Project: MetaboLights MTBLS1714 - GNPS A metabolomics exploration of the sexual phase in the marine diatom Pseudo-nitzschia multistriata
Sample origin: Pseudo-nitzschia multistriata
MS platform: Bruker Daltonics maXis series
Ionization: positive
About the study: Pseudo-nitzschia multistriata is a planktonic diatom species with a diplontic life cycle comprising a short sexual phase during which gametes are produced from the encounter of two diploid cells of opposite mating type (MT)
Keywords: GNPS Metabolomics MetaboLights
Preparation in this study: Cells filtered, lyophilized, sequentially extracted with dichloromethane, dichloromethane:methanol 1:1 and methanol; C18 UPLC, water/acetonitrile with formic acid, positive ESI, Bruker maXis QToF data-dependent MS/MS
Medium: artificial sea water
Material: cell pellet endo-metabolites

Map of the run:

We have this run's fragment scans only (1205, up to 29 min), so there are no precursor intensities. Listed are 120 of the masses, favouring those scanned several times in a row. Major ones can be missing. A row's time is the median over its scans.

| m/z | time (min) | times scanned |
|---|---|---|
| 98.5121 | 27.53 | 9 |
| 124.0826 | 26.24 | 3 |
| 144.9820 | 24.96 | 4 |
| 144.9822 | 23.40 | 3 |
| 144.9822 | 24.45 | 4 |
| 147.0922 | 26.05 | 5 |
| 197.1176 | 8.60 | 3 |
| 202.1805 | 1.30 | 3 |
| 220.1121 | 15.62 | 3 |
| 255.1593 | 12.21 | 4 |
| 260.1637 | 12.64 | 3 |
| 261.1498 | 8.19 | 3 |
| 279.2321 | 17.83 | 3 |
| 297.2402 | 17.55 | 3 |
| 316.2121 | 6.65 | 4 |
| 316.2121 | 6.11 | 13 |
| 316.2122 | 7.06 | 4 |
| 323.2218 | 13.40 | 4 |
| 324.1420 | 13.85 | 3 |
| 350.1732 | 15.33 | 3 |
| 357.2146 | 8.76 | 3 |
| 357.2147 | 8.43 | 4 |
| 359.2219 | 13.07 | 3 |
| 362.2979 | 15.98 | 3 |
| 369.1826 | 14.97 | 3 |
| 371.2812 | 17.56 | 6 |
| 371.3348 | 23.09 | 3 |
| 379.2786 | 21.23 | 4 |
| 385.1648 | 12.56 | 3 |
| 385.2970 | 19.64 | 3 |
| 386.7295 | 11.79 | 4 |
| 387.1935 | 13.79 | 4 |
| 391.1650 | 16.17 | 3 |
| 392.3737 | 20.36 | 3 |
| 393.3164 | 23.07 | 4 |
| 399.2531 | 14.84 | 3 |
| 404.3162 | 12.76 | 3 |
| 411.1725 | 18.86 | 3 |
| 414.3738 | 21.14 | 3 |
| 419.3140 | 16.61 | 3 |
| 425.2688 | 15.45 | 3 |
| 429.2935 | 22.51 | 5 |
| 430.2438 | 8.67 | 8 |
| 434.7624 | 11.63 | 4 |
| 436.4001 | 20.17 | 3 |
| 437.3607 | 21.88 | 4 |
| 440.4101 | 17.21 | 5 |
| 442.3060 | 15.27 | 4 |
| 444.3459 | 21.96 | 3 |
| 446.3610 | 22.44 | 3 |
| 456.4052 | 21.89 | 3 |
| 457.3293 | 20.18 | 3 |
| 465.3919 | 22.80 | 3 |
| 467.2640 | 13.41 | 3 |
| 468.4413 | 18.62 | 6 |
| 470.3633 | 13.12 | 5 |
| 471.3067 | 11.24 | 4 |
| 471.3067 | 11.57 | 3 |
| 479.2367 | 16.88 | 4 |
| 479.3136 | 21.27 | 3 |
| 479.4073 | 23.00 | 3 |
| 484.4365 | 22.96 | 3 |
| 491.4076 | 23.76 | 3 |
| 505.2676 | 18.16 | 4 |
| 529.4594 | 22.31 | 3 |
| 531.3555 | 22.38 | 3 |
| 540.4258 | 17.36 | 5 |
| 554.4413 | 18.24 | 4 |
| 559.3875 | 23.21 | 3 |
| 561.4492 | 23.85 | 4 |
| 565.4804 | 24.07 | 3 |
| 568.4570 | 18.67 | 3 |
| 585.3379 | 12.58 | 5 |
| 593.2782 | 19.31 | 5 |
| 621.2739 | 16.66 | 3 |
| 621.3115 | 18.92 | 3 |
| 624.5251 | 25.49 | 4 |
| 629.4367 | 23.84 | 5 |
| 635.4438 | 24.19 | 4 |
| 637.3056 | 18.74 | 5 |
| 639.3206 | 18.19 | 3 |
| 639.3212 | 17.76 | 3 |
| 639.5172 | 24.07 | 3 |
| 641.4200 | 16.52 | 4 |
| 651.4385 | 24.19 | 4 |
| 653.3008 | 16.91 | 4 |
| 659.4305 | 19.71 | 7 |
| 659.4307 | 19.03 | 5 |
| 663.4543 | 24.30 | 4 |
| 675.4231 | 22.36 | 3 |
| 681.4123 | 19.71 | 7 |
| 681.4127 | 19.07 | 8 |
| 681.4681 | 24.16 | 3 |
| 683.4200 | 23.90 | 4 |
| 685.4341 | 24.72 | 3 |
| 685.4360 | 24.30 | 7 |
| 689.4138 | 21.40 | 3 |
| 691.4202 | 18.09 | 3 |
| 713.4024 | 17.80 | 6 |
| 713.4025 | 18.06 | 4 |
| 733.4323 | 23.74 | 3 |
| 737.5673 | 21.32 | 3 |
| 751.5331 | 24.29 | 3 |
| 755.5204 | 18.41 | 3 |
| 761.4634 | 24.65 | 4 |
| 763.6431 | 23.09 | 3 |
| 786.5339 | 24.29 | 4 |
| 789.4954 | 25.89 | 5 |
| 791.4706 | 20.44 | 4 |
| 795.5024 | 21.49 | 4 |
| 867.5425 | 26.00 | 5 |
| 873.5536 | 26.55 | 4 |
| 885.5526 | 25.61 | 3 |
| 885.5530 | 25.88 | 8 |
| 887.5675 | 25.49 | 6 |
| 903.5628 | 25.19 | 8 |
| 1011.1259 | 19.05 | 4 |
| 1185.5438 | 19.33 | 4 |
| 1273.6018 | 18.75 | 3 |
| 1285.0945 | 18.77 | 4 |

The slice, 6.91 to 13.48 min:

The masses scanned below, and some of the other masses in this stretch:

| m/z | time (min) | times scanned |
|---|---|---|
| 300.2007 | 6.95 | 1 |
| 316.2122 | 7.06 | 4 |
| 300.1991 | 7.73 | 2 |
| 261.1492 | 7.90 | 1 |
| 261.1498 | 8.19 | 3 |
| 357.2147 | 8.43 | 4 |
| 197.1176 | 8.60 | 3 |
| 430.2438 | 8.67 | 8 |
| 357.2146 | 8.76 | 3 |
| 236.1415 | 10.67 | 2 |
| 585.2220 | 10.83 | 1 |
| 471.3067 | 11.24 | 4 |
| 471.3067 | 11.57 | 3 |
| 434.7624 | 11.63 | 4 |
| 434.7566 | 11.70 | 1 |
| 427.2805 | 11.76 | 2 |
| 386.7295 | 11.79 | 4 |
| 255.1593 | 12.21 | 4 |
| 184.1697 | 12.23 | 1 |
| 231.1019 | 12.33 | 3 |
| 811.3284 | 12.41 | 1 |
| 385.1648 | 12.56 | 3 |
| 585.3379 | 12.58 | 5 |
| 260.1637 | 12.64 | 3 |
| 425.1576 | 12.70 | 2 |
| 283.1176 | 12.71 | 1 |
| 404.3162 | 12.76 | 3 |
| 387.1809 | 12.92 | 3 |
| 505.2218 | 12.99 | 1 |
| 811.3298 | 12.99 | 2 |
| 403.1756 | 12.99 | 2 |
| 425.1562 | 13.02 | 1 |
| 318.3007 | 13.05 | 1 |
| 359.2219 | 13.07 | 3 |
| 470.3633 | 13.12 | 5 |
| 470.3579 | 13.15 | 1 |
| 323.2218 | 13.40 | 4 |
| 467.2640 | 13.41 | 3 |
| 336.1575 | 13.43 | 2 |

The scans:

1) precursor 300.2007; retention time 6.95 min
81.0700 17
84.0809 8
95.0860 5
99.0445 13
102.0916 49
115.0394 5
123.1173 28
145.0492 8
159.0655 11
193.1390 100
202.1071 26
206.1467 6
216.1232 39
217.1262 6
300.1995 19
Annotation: Ion formula probably C12H30NO7+. The call may need more than this one scan.

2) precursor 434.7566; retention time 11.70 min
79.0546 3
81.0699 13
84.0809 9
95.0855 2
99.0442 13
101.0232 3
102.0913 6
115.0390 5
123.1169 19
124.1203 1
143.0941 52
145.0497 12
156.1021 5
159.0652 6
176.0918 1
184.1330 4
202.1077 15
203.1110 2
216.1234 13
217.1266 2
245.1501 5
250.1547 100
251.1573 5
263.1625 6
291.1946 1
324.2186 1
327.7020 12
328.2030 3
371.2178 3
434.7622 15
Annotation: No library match. Formula: undetermined. Small ions: 123.1169 C9H15+, 102.0913 C5H12NO+, 99.0442 C5H7O2+, 84.0809 C5H10N+, 81.0699 C6H9+.

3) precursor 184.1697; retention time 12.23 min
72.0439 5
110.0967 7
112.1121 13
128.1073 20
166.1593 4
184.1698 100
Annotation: Fragments: 128.1073 C7H14NO+, 112.1121 C7H14N+, 110.0967 C7H12N+. Likely formula C11H21NO ([M+H]+, ion C11H22NO+).

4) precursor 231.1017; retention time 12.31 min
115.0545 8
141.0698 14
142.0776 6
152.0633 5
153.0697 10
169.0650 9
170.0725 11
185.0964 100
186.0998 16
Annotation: Assigned product ions: 185.0964 C13H13O+, 169.0650 C12H9O+, 153.0697 C12H9+, 141.0698 C11H9+. Likely formula C14H14O3 ([M+H]+, ion C14H15O3+). Likely class: Naphthalenes.

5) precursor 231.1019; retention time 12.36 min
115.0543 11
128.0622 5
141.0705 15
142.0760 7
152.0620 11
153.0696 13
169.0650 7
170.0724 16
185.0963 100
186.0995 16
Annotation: Likely formula C14H14O3 ([M+H]+, ion C14H15O3+). Likely class: Naphthalenes.

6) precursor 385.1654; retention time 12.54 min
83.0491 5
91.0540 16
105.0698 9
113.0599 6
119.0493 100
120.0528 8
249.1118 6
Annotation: Fragment formulas: 119.0493 C8H7O+, 91.0540 C7H7+. Likely formula C22H24O6 ([M+H]+, ion C22H25O6+).

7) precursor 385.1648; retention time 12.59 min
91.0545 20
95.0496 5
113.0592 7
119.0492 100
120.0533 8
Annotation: Assigned product ions: 119.0492 C8H7O+, 113.0592 C6H9O2+, 91.0545 C7H7+. Likely formula C22H24O6 ([M+H]+, ion C22H25O6+).

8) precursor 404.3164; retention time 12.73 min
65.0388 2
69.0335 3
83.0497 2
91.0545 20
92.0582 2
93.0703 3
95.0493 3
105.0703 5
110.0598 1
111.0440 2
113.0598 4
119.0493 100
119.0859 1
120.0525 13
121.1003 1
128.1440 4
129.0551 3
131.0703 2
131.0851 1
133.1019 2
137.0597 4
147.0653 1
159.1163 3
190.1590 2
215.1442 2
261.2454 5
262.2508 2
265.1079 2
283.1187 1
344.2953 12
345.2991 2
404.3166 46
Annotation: Fragment formulas: 119.0493 C8H7O+, 91.0545 C7H7+. The ion is C25H42NO3+.

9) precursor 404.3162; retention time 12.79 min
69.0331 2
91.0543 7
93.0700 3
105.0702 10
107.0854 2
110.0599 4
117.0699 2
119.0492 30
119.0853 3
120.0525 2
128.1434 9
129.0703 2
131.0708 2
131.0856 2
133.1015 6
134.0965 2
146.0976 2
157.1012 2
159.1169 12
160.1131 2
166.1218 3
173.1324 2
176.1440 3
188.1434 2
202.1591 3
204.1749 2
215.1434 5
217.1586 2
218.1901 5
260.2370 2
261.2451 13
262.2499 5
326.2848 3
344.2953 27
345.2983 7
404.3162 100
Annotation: Fragment formulas: 344.2953 C23H38NO+, 159.1169 C12H15+, 128.1434 C8H18N+, 119.0492 C8H7O+, 105.0702 C8H9+, 91.0543 C7H7+. Likely formula C25H41NO3 ([M+H]+, ion C25H42NO3+).

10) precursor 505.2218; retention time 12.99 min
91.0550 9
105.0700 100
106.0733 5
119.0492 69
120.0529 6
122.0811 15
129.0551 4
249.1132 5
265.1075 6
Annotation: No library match. Formula candidates: C22H37N2O9S+, score 0.35. Small ions: 122.0811 C4H12NO3+, 105.0700 C8H9+, 91.0550 C7H7+.

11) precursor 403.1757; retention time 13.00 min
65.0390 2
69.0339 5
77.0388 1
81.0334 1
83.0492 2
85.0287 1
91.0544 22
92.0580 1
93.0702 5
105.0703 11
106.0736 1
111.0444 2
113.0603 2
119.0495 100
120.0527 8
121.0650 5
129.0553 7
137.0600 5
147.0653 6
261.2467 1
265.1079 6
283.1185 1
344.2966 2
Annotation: Fragment formulas: 265.1079 C14H17O5+, 147.0653 C6H11O4+, 129.0553 C6H9O3+, 119.0495 C8H7O+, 105.0703 C8H9+, 91.0544 C7H7+. Likely formula C22H26O7 ([M+H]+, ion C22H27O7+). Likely class: Benzene and substituted derivatives.
Chance of each structure for C22H26O7 [M+H]+: Cc1ccc(C2OC3COC(c4ccc(CO)cc4)OC3C(C(O)CO)O2)cc1 (in silico): 0.06; Cc1ccc(C2OCC3OC(c4ccc(CO)cc4)OC(C(O)CO)C3O2)cc1 (in silico): 0.04; Cc1ccc(C(=O)OCC(O)C(O)C(O)C2COC(c3ccc(C)cc3)O2)cc1 (in silico): 0.04; something else: 0.86

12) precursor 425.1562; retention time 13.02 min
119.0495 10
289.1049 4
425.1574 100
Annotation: Comes out with scan 11, and the two masses fit one molecule, C22H26O7, as [M+H]+ there and [M+Na]+ here. The ion is then C22H26NaO7+.

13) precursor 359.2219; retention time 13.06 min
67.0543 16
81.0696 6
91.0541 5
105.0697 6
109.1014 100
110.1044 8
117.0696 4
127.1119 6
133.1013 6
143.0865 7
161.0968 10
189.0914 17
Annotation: Assigned product ions: 189.0914 C12H13O2+, 109.1014 C8H13+, 67.0543 C5H7+. The ion is C22H31O4+.

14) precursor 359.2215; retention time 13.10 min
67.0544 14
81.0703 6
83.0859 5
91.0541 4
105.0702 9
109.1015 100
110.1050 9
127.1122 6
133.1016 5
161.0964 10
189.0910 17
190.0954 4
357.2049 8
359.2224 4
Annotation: Peaks explained: 189.0910 C12H13O2+, 161.0964 C11H13O+, 109.1015 C8H13+, 67.0544 C5H7+. The ion is C22H31O4+.

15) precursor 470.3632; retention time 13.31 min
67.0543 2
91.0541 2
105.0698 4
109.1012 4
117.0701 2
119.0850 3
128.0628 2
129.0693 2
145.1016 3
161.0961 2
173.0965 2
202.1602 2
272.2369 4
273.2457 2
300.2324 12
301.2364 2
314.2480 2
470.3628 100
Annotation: Fragments: 300.2324 C20H30NO+, 272.2369 C19H30N+, 109.1012 C8H13+, 105.0698 C8H9+. The ion is C30H48NO3+.
Chance of each structure for C30H47NO3 [M+H]+: CC(C)C1CCC2(C)C3CCC45CCCC4C2(CCC2C4(C)CCC(O)C2(C)C(=O)O4)C1N5C3: 0.10; CC(C)C1CCC2(C)C3CCC45CCCC4C2(CCC2C4(C)CCCC2(C)C(=O)O4)C1N5C3O (in silico): 0.03; something else: 0.87

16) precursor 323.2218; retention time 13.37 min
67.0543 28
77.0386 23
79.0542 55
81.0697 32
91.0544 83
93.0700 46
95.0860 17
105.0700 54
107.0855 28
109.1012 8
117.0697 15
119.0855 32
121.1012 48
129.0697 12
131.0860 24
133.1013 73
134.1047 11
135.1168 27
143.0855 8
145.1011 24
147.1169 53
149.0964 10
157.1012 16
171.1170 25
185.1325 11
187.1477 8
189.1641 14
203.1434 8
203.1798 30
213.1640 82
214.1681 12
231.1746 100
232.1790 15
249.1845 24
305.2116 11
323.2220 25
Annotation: Assigned ions: 231.1746 C16H23O+, 213.1640 C16H21+, 133.1013 C10H13+, 91.0544 C7H7+. The ion is C19H31O4+.

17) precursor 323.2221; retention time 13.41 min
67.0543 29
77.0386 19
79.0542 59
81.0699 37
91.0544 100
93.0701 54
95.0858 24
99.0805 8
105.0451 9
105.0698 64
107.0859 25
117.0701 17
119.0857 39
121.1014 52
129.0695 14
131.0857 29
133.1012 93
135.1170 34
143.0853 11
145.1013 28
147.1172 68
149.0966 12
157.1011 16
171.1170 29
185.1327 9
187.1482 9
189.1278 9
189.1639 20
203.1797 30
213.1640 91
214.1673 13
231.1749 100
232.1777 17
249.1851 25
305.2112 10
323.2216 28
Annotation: Assigned product ions: 231.1749 C16H23O+, 91.0544 C7H7+. The ion is C19H31O4+.

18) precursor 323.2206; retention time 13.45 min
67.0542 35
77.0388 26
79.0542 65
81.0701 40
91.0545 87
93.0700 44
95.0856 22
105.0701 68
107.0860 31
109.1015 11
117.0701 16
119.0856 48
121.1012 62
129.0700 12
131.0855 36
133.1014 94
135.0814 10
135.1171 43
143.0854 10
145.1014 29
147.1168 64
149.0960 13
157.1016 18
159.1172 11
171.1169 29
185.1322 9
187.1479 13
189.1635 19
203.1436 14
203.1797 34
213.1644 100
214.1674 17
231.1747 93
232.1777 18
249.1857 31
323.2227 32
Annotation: Peaks explained: 213.1644 C16H21+, 133.1014 C10H13+. The ion is C19H31O4+.

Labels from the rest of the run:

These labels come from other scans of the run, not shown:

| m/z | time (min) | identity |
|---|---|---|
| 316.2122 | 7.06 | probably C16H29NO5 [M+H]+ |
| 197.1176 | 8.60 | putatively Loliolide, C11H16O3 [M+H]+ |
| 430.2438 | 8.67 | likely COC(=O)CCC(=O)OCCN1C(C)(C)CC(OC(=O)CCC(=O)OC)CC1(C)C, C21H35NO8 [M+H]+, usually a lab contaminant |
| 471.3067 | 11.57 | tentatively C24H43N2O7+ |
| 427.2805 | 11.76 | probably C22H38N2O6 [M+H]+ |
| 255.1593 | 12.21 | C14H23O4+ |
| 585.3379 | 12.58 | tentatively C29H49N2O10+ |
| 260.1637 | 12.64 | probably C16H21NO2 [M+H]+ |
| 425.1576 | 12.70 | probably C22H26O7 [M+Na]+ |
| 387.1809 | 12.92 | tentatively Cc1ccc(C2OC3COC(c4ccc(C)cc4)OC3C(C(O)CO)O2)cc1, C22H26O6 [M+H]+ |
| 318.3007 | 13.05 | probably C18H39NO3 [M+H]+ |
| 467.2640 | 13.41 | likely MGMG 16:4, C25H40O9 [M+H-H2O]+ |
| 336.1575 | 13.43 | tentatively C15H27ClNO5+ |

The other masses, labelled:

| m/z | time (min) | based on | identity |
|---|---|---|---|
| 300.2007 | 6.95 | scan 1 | tentatively C12H30NO7+ |
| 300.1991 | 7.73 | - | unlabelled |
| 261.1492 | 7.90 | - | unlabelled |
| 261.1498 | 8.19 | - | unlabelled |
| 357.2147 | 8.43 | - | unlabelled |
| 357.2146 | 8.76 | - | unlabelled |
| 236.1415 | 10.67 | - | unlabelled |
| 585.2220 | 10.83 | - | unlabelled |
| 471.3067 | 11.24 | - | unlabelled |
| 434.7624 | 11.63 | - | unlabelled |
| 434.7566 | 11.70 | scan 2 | unlabelled |
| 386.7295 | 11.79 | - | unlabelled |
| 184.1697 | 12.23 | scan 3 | probably C11H21NO [M+H]+ |
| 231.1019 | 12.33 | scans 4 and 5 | probably C14H14O3 [M+H]+ |
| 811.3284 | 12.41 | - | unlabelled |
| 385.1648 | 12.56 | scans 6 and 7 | probably C22H24O6 [M+H]+ |
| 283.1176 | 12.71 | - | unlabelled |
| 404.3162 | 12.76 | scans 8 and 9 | probably C25H41NO3 [M+H]+ |
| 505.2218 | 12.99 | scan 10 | unlabelled |
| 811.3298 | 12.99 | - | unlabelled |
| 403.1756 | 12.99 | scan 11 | probably C22H26O7 [M+H]+ |
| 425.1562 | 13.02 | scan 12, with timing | probably [M+Na]+ of the molecule that gives 403.1756 (C22H26O7) |
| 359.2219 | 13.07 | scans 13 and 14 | C22H31O4+ |
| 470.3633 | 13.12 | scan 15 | C30H48NO3+ |
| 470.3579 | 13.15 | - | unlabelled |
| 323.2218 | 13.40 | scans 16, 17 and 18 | C19H31O4+ |

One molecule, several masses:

- At 12.99 min, 2 masses probably come from one molecule, C22H26O7: 403.1756 [M+H]+ and 425.1562 [M+Na]+.